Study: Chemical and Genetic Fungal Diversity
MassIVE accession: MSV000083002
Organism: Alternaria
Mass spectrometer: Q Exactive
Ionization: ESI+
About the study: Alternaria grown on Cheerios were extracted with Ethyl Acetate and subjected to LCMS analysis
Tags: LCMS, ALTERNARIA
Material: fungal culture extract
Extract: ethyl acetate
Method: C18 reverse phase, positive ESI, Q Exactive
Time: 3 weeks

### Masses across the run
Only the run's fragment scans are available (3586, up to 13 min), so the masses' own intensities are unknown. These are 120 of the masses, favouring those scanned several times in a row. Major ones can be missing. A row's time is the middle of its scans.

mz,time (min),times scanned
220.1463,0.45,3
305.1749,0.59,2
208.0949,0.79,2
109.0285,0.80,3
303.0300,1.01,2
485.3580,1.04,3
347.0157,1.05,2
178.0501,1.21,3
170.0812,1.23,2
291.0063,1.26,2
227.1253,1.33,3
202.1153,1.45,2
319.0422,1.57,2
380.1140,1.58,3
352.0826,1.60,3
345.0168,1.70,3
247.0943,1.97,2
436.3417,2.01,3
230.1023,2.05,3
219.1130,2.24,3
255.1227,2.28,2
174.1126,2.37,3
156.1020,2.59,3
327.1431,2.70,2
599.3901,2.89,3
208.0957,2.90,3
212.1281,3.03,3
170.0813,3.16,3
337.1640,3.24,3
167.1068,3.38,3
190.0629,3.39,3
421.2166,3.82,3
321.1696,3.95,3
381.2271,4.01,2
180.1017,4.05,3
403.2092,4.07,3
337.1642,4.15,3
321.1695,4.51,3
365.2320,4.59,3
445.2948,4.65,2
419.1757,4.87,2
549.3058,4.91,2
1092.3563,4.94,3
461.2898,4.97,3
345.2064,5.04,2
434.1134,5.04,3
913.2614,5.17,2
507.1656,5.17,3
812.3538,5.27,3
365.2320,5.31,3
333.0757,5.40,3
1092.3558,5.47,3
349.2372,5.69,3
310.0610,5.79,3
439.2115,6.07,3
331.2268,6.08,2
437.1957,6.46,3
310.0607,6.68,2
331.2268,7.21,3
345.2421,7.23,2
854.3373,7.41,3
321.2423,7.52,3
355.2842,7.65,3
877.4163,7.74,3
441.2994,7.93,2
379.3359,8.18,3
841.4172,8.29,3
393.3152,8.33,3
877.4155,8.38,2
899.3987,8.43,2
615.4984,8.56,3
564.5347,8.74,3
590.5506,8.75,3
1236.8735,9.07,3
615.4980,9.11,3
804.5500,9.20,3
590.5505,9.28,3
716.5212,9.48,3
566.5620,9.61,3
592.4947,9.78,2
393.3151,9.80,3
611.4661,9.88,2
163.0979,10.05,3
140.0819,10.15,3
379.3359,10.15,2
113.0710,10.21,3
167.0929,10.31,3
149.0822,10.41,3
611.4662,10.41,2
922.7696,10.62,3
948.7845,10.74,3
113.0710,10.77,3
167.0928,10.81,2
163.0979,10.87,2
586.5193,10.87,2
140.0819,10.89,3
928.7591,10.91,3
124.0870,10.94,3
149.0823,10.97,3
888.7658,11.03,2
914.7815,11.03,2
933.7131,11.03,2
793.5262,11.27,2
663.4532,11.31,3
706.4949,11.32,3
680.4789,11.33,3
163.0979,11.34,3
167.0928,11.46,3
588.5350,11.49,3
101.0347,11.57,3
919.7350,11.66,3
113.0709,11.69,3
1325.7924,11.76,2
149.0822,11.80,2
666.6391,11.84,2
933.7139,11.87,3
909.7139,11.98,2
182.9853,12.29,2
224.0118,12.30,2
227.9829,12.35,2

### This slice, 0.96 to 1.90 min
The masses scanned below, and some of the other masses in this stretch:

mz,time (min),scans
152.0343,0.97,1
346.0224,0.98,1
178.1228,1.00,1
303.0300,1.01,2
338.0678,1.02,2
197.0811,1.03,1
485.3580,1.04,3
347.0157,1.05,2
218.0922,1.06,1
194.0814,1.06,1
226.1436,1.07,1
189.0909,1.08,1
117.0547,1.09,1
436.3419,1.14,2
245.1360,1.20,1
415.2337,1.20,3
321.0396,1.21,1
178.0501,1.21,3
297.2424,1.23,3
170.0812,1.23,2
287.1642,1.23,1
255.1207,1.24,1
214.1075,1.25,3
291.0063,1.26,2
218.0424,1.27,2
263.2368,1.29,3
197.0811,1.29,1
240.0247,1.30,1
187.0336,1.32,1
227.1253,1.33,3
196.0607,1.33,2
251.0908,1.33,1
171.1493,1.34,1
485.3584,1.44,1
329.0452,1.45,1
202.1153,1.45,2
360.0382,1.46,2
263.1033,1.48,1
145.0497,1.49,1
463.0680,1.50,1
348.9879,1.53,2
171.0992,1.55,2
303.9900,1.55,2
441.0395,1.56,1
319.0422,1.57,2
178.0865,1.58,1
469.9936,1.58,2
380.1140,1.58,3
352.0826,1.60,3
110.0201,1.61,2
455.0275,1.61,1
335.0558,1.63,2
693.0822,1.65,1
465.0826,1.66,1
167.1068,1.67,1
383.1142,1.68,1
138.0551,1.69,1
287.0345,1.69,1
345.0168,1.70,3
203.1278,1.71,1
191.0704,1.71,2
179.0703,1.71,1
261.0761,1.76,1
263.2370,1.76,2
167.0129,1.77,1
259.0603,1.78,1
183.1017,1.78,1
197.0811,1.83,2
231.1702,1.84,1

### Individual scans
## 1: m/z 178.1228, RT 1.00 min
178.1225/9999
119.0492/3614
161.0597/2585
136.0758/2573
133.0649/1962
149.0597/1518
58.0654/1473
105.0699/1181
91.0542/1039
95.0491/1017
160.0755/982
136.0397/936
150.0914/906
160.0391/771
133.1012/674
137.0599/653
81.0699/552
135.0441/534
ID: Ion formula C11H16NO+; adduct and structure open.
Assigned peaks:
  178.1225 precursor
  150.0914 C9H12NO+ (C2H4 lost)
  136.0758 C8H10NO+ (C3H6 lost)
  133.1012 C10H13+ (CH3NO lost)
  133.0649 C9H9O+ (C2H7N lost)
  119.0492 C8H7O+ (C3H9N lost)
  105.0699 C8H9+ (C3H7NO lost)
  95.0491 C6H7O+ (C5H9N lost)
  91.0542 C7H7+ (C4H9NO lost)
  81.0699 C6H9+ (C5H7NO lost)
  58.0654 C3H8N+
Ranked candidates for C11H16NO [M]+:
  (2-formylphenyl)methyl-trimethylazanium, C[N+](C)(C)Cc1ccccc1C=O 25%
  trimethyl(phenacyl)azanium, C[N+](C)(C)CC(=O)c1ccccc1 4%
  (3-formylphenyl)methyl-trimethylazanium, C[N+](C)(C)Cc1cccc(C=O)c1 3%
  not listed 68%

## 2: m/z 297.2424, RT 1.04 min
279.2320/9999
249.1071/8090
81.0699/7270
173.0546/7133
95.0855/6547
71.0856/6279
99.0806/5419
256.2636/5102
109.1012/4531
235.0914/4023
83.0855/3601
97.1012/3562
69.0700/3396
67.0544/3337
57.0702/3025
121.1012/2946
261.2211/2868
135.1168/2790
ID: Ion formula C18H33O3+; adduct and structure open.
Assigned peaks:
  279.2320 C18H31O2+ (H2O lost)
  261.2211 C18H29O+ (2 H2O lost)
  135.1168 C10H15+
  121.1012 C9H13+
  109.1012 C8H13+
  99.0806 C6H11O+
  97.1012 C7H13+
  95.0855 C7H11+
  83.0855 C6H11+
  81.0699 C6H9+
  71.0856 C5H11+
  69.0700 C5H9+
  67.0544 C5H7+
  57.0702 C4H9+

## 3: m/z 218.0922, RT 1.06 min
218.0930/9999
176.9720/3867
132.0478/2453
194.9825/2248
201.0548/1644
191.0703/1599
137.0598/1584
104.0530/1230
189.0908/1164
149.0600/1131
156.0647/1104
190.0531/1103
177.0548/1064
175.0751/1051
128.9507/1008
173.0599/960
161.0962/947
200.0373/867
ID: Fragments with one fitting formula: 137.0598 C8H9O2+.

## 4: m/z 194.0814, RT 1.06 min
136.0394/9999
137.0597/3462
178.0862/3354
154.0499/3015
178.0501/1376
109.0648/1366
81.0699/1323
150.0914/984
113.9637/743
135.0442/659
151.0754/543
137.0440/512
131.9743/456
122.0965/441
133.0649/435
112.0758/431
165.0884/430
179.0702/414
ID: Ion formula C10H12NO3+; adduct and structure open.
Assigned peaks:
  178.0501 C9H8NO3+ (CH4 lost)
  154.0499 C7H8NO3+ (C3H4 lost)
  151.0754 C9H11O2+ (HNCO lost)
  150.0914 C9H12NO+ (CO2 lost)
  137.0597 C8H9O2+ (C2H3NO lost)
  136.0394 C7H6NO2+ (C3H6O lost)
  135.0442 C8H7O2+ (C2H5NO lost)
  133.0649 C9H9O+ (CH3NO2 lost)
  122.0965 C8H12N+ (C2O3 lost)
  112.0758 C6H10NO+ (C4H2O2 lost)
  109.0648 C7H9O+ (C3H3NO2 lost)
  81.0699 C6H9+

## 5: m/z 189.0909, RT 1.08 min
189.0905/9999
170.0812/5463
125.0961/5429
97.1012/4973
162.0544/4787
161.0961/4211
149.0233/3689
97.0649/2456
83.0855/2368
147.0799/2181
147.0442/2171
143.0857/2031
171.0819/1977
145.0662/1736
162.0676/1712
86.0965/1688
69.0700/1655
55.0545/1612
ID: Losses from the precursor: CO to 161.0961, C2H2O to 147.0799, C3H6 to 147.0442, CH2O2 to 143.0857. Fragments with one fitting formula: 143.0857 C11H11+, 125.0961 C8H13O+, 97.0649 C6H9O+, 86.0965 C5H12N+, 83.0855 C6H11+, 69.0700 C5H9+, 55.0545 C4H7+.

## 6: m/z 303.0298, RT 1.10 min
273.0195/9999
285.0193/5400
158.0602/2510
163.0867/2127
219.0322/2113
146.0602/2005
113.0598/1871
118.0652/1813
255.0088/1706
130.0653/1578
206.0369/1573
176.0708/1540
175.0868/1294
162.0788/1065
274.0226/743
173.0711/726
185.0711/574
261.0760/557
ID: Likely formula C12H12Cl2N2O3 ([M+H]+, ion C12H13Cl2N2O3+).
Assigned peaks:
  285.0193 C12H11Cl2N2O2+ (H2O lost)
  273.0195 C11H11Cl2N2O2+ (CH2O lost)
  255.0088 C11H9Cl2N2O+ (CH4O2 lost)
  219.0322 C11H8ClN2O+
  206.0369 C11H9ClNO+ (CH4ClNO2 lost)
  185.0711 C11H9N2O+
  176.0708 C10H10NO2+
  175.0868 C10H11N2O+
  173.0711 C10H9N2O+
  163.0867 C9H11N2O+
  162.0788 C9H10N2O+•
  158.0602 C10H8NO+
  146.0602 C9H8NO+
  130.0653 C9H8N+
  118.0652 C8H8N+
  113.0598 C6H9O2+

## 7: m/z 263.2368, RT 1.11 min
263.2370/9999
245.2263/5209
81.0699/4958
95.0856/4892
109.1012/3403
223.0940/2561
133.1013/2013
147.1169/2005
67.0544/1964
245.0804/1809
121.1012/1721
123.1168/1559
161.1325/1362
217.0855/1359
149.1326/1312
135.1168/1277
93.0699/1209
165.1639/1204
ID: Ion formula C18H31O+; adduct and structure open. Class: Fatty Acyls.
Assigned peaks:
  263.2370 precursor
  245.2263 C18H29+ (H2O lost)
  165.1639 C12H21+ (C6H10O lost)
  161.1325 C12H17+
  149.1326 C11H17+
  147.1169 C11H15+
  135.1168 C10H15+
  133.1013 C10H13+
  123.1168 C9H15+
  121.1012 C9H13+
  109.1012 C8H13+
  95.0856 C7H11+
  93.0699 C7H9+
  81.0699 C6H9+
  67.0544 C5H7+

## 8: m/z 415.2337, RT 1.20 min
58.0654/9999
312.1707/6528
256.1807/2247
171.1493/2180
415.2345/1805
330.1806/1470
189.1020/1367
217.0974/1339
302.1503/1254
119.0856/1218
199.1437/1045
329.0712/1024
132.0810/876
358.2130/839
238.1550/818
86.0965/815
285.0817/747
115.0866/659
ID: [M+H]+ of C22H30N4O4. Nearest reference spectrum Tentoxin, CC(C)CC1NC(=O)C(C)N(C)C(=O)CNC(=O)C(=Cc2ccccc2)N(C)C1=O; the fit is partial, so an isomer is as likely. Belongs to Organic acids and derivatives / Carboxylic acids and derivatives.
Assigned peaks:
  415.2345 precursor
  358.2130 C20H28N3O3+ (C2H3NO lost)
  330.1806 C18H24N3O3+ (C4H7NO lost)
  312.1707 C18H22N3O2+
  302.1503 C16H20N3O3+
  256.1807 C16H22N3+
  238.1550 C12H20N3O2+
  217.0974 C12H13N2O2+
  199.1437 C10H19N2O2+
  189.1020 C11H13N2O+
  171.1493 C9H19N2O+
  132.0810 C9H10N+
  115.0866 C5H11N2O+
  86.0965 C5H12N+
  58.0654 C3H8N+

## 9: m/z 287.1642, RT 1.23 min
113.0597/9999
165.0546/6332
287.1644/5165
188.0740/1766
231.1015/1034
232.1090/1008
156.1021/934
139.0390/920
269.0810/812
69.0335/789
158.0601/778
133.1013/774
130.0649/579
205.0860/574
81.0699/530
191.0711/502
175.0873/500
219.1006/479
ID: Ion formula C18H23O3+; adduct and structure open.
Assigned peaks:
  287.1644 precursor
  232.1090 C14H16O3+•
  231.1015 C14H15O3+ (C4H8 lost)
  219.1006 C13H15O3+ (C5H8 lost)
  205.0860 C12H13O3+ (C6H10 lost)
  191.0711 C11H11O3+ (C7H12 lost)
  165.0546 C9H9O3+
  139.0390 C7H7O3+
  133.1013 C10H13+
  113.0597 C6H9O2+
  81.0699 C6H9+
  69.0335 C4H5O+

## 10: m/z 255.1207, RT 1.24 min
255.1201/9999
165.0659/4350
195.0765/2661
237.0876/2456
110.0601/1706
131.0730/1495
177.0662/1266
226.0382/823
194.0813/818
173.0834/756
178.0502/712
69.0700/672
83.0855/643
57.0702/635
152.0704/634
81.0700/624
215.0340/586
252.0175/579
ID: Best ion formula, uncertain: C11H20NaO5+. Another ion of the same compound would help confirm this.

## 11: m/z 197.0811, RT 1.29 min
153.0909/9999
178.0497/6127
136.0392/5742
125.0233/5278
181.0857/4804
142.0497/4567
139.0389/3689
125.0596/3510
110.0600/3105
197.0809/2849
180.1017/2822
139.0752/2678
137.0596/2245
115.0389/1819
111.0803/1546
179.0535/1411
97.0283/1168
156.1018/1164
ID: Ion formula C10H13O4+; adduct and structure open.
Assigned peaks:
  197.0809 precursor
  153.0909 C9H13O2+ (CO2 lost)
  139.0752 C8H11O2+ (C2H2O2 lost)
  139.0389 C7H7O3+ (C3H6O lost)
  137.0596 C8H9O2+ (C2H4O2 lost)
  125.0596 C7H9O2+ (C3H4O2 lost)
  125.0233 C6H5O3+ (C4H8O lost)
  115.0389 C5H7O3+ (C5H6O lost)
  111.0803 C7H11O+ (C3H2O3 lost)
  97.0283 C5H5O2+

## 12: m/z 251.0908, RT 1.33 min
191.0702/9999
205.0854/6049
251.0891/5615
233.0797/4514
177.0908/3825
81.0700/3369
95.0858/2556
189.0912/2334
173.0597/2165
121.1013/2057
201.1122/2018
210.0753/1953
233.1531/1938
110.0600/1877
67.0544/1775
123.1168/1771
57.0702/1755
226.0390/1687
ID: Losses from the precursor: H2O to 233.0797, CH2O2 to 205.0854, C2H4O2 to 191.0702, C2H2O3 to 177.0908. Fragments with one fitting formula: 123.1168 C9H15+, 121.1013 C9H13+, 110.0600 C6H8NO+, 95.0858 C7H11+, 81.0700 C6H9+, 67.0544 C5H7+, 57.0702 C4H9+.

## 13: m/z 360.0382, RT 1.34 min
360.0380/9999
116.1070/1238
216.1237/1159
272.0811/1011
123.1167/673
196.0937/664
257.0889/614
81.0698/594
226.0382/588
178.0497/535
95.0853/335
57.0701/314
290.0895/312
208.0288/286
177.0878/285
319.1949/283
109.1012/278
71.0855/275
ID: Fragments with one fitting formula: 123.1167 C9H15+, 116.1070 C6H14NO+, 109.1012 C8H13+, 95.0853 C7H11+, 81.0698 C6H9+, 71.0855 C5H11+, 57.0701 C4H9+.

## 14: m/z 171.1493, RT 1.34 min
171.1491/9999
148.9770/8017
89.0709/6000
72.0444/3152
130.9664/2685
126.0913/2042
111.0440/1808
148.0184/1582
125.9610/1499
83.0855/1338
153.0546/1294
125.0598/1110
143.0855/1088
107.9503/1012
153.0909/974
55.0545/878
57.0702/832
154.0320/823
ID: Ion formula C9H19N2O+; adduct and structure open. A better scan would help confirm this.

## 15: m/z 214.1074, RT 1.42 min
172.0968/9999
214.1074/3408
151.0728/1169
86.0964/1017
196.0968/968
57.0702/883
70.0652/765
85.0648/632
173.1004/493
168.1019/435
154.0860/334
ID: Ion formula C10H16NO4+; adduct and structure open.
Assigned peaks:
  214.1074 precursor
  196.0968 C10H14NO3+ (H2O lost)
  172.0968 C8H14NO3+ (C2H2O lost)
  168.1019 C9H14NO2+ (CH2O2 lost)
  86.0964 C5H12N+
  85.0648 C5H9O+
  70.0652 C4H8N+
  57.0702 C4H9+

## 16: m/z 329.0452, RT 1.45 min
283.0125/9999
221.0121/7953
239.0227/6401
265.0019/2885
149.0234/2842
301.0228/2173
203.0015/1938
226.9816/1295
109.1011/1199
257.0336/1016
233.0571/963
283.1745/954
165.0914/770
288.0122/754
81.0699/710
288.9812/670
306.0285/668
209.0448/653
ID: Fragments with one fitting formula: 165.0914 C10H13O2+, 109.1011 C8H13+, 81.0699 C6H9+.

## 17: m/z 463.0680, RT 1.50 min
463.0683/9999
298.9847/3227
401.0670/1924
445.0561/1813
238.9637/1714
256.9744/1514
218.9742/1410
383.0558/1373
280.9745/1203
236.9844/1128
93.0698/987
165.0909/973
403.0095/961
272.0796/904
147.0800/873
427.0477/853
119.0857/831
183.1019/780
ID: Losses from the precursor: 2 H2O to 427.0477. Fragments with one fitting formula: 147.0800 C10H11O+, 119.0857 C9H11+, 93.0698 C7H9+.

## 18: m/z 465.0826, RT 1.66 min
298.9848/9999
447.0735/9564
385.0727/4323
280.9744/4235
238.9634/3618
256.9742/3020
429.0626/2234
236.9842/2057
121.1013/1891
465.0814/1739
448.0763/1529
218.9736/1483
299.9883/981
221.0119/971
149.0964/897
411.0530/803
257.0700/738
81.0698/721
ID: Losses from the precursor: 2 H2O to 429.0626. Fragments with one fitting formula: 149.0964 C10H13O+, 121.1013 C9H13+, 81.0698 C6H9+. Tentative formulas, best first: C15H22N4O9PS+ 0.19.

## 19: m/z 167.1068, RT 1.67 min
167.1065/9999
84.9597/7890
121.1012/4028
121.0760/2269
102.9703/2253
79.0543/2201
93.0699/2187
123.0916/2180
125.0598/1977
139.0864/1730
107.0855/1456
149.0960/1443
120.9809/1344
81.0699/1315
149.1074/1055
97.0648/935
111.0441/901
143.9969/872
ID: Ion formula C10H15O2+; adduct and structure open.

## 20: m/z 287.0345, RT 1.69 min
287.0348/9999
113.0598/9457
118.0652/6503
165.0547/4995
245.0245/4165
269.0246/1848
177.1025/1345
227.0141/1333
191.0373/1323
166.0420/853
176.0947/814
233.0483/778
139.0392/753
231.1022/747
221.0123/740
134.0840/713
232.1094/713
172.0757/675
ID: Likely formula C12H12Cl2N2O2 ([M+H]+, ion C12H13Cl2N2O2+).
Assigned peaks:
  287.0348 precursor
  269.0246 C12H11Cl2N2O+ (H2O lost)
  245.0245 C10H11Cl2N2O+ (C2H2O lost)
  233.0483 C12H10ClN2O+
  227.0141 C10H9Cl2N2+ (C2H4O2 lost)
  221.0123 C9H11Cl2O2+ (C3H2N2 lost)
  191.0373 C10H8ClN2+ (C2H5ClO2 lost)
  177.1025 C10H13N2O+
  172.0757 C11H10NO+
  166.0420 C9H9ClN+
  118.0652 C8H8N+
  113.0598 C6H9O2+

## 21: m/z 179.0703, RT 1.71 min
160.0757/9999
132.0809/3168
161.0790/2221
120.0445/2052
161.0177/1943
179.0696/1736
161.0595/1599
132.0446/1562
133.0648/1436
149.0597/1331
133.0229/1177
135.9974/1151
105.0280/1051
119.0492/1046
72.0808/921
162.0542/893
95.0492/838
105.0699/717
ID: Ion formula C10H11O3+; adduct and structure open. A better scan would help confirm this.

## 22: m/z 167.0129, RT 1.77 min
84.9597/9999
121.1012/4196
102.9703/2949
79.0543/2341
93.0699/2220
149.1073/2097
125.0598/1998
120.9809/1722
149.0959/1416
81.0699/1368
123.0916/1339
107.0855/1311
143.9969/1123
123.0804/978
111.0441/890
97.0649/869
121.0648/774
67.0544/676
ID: Probably not a sample metabolite as such: calcium adduct ion, CaC5H7N2O2+. A better scan would help confirm this.

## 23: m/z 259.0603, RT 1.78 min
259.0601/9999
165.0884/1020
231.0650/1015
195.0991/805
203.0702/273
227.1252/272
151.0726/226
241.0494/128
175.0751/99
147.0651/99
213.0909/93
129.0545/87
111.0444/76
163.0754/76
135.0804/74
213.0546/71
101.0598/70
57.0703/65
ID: Ion formula C14H11O5+; adduct and structure open. A better scan would help confirm this.

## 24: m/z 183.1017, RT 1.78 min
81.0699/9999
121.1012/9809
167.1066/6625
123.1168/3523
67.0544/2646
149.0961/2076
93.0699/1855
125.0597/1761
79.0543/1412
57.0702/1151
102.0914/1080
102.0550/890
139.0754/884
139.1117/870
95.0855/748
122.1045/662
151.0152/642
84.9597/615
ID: Likely formula C10H14O3 ([M+H]+, ion C10H15O3+).
Assigned peaks:
  139.1117 C9H15O+ (CO2 lost)
  139.0754 C8H11O2+ (C2H4O lost)
  125.0597 C7H9O2+ (C3H6O lost)
  121.1012 C9H13+ (CH2O3 lost)
  95.0855 C7H11+ (C3H4O3 lost)
  93.0699 C7H9+ (C3H6O3 lost)
  81.0699 C6H9+
  79.0543 C6H7+
  67.0544 C5H7+
  57.0702 C4H9+

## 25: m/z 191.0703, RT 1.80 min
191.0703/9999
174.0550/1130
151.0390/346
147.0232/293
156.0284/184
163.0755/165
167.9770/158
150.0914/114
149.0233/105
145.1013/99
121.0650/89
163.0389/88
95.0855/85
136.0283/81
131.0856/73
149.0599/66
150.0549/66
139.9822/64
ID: Best ion formula, uncertain: C11H11O3+. A better scan would help confirm this.

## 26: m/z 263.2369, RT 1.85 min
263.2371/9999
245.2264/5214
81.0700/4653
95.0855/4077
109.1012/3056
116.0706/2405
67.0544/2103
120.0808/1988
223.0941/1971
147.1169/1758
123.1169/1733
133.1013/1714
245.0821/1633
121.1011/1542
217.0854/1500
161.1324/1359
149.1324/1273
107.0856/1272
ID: Losses from the precursor: H2O to 245.2264. Fragments with one fitting formula: 161.1324 C12H17+, 149.1324 C11H17+, 147.1169 C11H15+, 133.1013 C10H13+, 123.1169 C9H15+, 121.1011 C9H13+, 109.1012 C8H13+, 107.0856 C8H11+, 95.0855 C7H11+, 81.0700 C6H9+, 67.0544 C5H7+.

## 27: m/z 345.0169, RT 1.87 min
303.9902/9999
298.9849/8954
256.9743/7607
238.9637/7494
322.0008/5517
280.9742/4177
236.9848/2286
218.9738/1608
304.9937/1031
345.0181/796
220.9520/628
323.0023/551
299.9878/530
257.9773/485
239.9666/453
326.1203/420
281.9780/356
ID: Reads as inorganic or metal-containing ion.

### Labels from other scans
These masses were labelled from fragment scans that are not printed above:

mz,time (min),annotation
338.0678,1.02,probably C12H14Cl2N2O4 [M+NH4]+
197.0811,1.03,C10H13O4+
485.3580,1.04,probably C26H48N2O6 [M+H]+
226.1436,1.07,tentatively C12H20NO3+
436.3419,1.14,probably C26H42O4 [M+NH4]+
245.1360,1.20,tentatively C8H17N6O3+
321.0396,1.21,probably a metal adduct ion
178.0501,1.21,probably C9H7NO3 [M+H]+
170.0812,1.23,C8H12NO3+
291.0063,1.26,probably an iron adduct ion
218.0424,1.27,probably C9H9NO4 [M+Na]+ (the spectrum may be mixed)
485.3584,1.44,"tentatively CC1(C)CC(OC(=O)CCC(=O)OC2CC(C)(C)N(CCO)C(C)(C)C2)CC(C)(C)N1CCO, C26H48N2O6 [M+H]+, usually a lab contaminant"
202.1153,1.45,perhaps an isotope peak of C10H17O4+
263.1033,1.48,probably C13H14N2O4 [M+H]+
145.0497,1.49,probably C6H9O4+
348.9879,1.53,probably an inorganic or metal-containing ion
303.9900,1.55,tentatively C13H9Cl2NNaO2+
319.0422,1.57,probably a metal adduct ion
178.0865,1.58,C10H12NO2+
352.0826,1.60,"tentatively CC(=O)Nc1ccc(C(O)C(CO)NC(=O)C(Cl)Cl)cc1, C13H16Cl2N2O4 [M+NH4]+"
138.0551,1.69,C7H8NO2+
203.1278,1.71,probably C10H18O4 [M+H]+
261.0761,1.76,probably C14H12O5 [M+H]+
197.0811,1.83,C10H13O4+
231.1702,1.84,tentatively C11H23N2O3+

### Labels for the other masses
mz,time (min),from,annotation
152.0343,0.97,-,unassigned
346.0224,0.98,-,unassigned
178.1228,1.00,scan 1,C11H16NO+
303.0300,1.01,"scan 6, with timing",probably [M+H-H2O]+ of the molecule that gives 338.0678 (C12H14Cl2N2O4)
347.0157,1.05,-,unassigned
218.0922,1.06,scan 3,unassigned
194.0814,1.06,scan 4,C10H12NO3+
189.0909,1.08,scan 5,unassigned
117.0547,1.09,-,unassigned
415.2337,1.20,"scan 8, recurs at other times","tentatively Tentoxin or an isomer, C22H30N4O4 [M+H]+ (perhaps background, or a peak's tail)"
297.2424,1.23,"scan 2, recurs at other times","C18H33O3+ (perhaps background, or a peak's tail)"
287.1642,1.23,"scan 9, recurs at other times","C18H23O3+ (perhaps background, or a peak's tail)"
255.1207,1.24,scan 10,tentatively C11H20NaO5+
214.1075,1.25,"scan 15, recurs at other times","C10H16NO4+ (perhaps background, or a peak's tail)"
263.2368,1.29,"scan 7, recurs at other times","C18H31O+ (perhaps background, or a peak's tail)"
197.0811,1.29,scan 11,C10H13O4+
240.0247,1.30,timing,probably [M+2Na-H]+ of the molecule that gives 218.0424 (C9H9NO4)
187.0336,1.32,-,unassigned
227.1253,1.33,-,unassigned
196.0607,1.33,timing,probably [M+H]+ of the molecule that gives 218.0424 (C9H9NO4)
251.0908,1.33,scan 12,unassigned
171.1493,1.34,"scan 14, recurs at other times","probably C9H19N2O+ (perhaps background, or a peak's tail)"
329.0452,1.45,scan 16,unassigned
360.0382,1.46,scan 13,unassigned
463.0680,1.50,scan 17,unassigned
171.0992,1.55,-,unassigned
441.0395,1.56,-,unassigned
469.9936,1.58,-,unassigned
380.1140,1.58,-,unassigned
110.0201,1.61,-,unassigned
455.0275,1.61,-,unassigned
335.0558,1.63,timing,probably [M+H]+ of the molecule that gives 352.0826 (tentatively CC(=O)Nc1ccc(C(O)C(CO)NC(=O)C(Cl)Cl)cc1)
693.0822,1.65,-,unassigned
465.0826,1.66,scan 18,unassigned
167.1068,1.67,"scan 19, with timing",probably [M+H-2H2O]+ of the molecule that gives 203.1278 (C10H18O4)
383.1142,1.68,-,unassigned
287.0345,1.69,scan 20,probably C12H12Cl2N2O2 [M+H]+
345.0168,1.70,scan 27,probably an inorganic or metal-containing ion
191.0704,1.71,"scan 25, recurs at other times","tentatively C11H11O3+ (perhaps background, or a peak's tail)"
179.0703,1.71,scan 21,probably C10H11O3+
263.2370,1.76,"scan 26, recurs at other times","unassigned (perhaps background, or a peak's tail)"
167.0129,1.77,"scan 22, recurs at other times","probably a calcium adduct ion (perhaps background, or a peak's tail)"
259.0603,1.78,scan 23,probably C14H11O5+
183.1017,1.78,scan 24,probably C10H14O3 [M+H]+

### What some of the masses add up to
- At 1.02 min, 2 masses probably come from one molecule, C12H14Cl2N2O4: 338.0678 [M+NH4]+ and 303.0300 [M+H-H2O]+.
- At 1.27 min, 3 masses probably come from one molecule, C9H9NO4: 218.0424 [M+Na]+, 196.0607 [M+H]+ and 240.0247 [M+2Na-H]+.
- At 1.60 min, 2 masses probably come from one molecule, tentatively CC(=O)Nc1ccc(C(O)C(CO)NC(=O)C(Cl)Cl)cc1 (C13H16Cl2N2O4): 352.0826 [M+NH4]+ and 335.0558 [M+H]+.
- At 1.71 min, 2 masses probably come from one molecule, C10H18O4: 203.1278 [M+H]+ and 167.1068 [M+H-2H2O]+.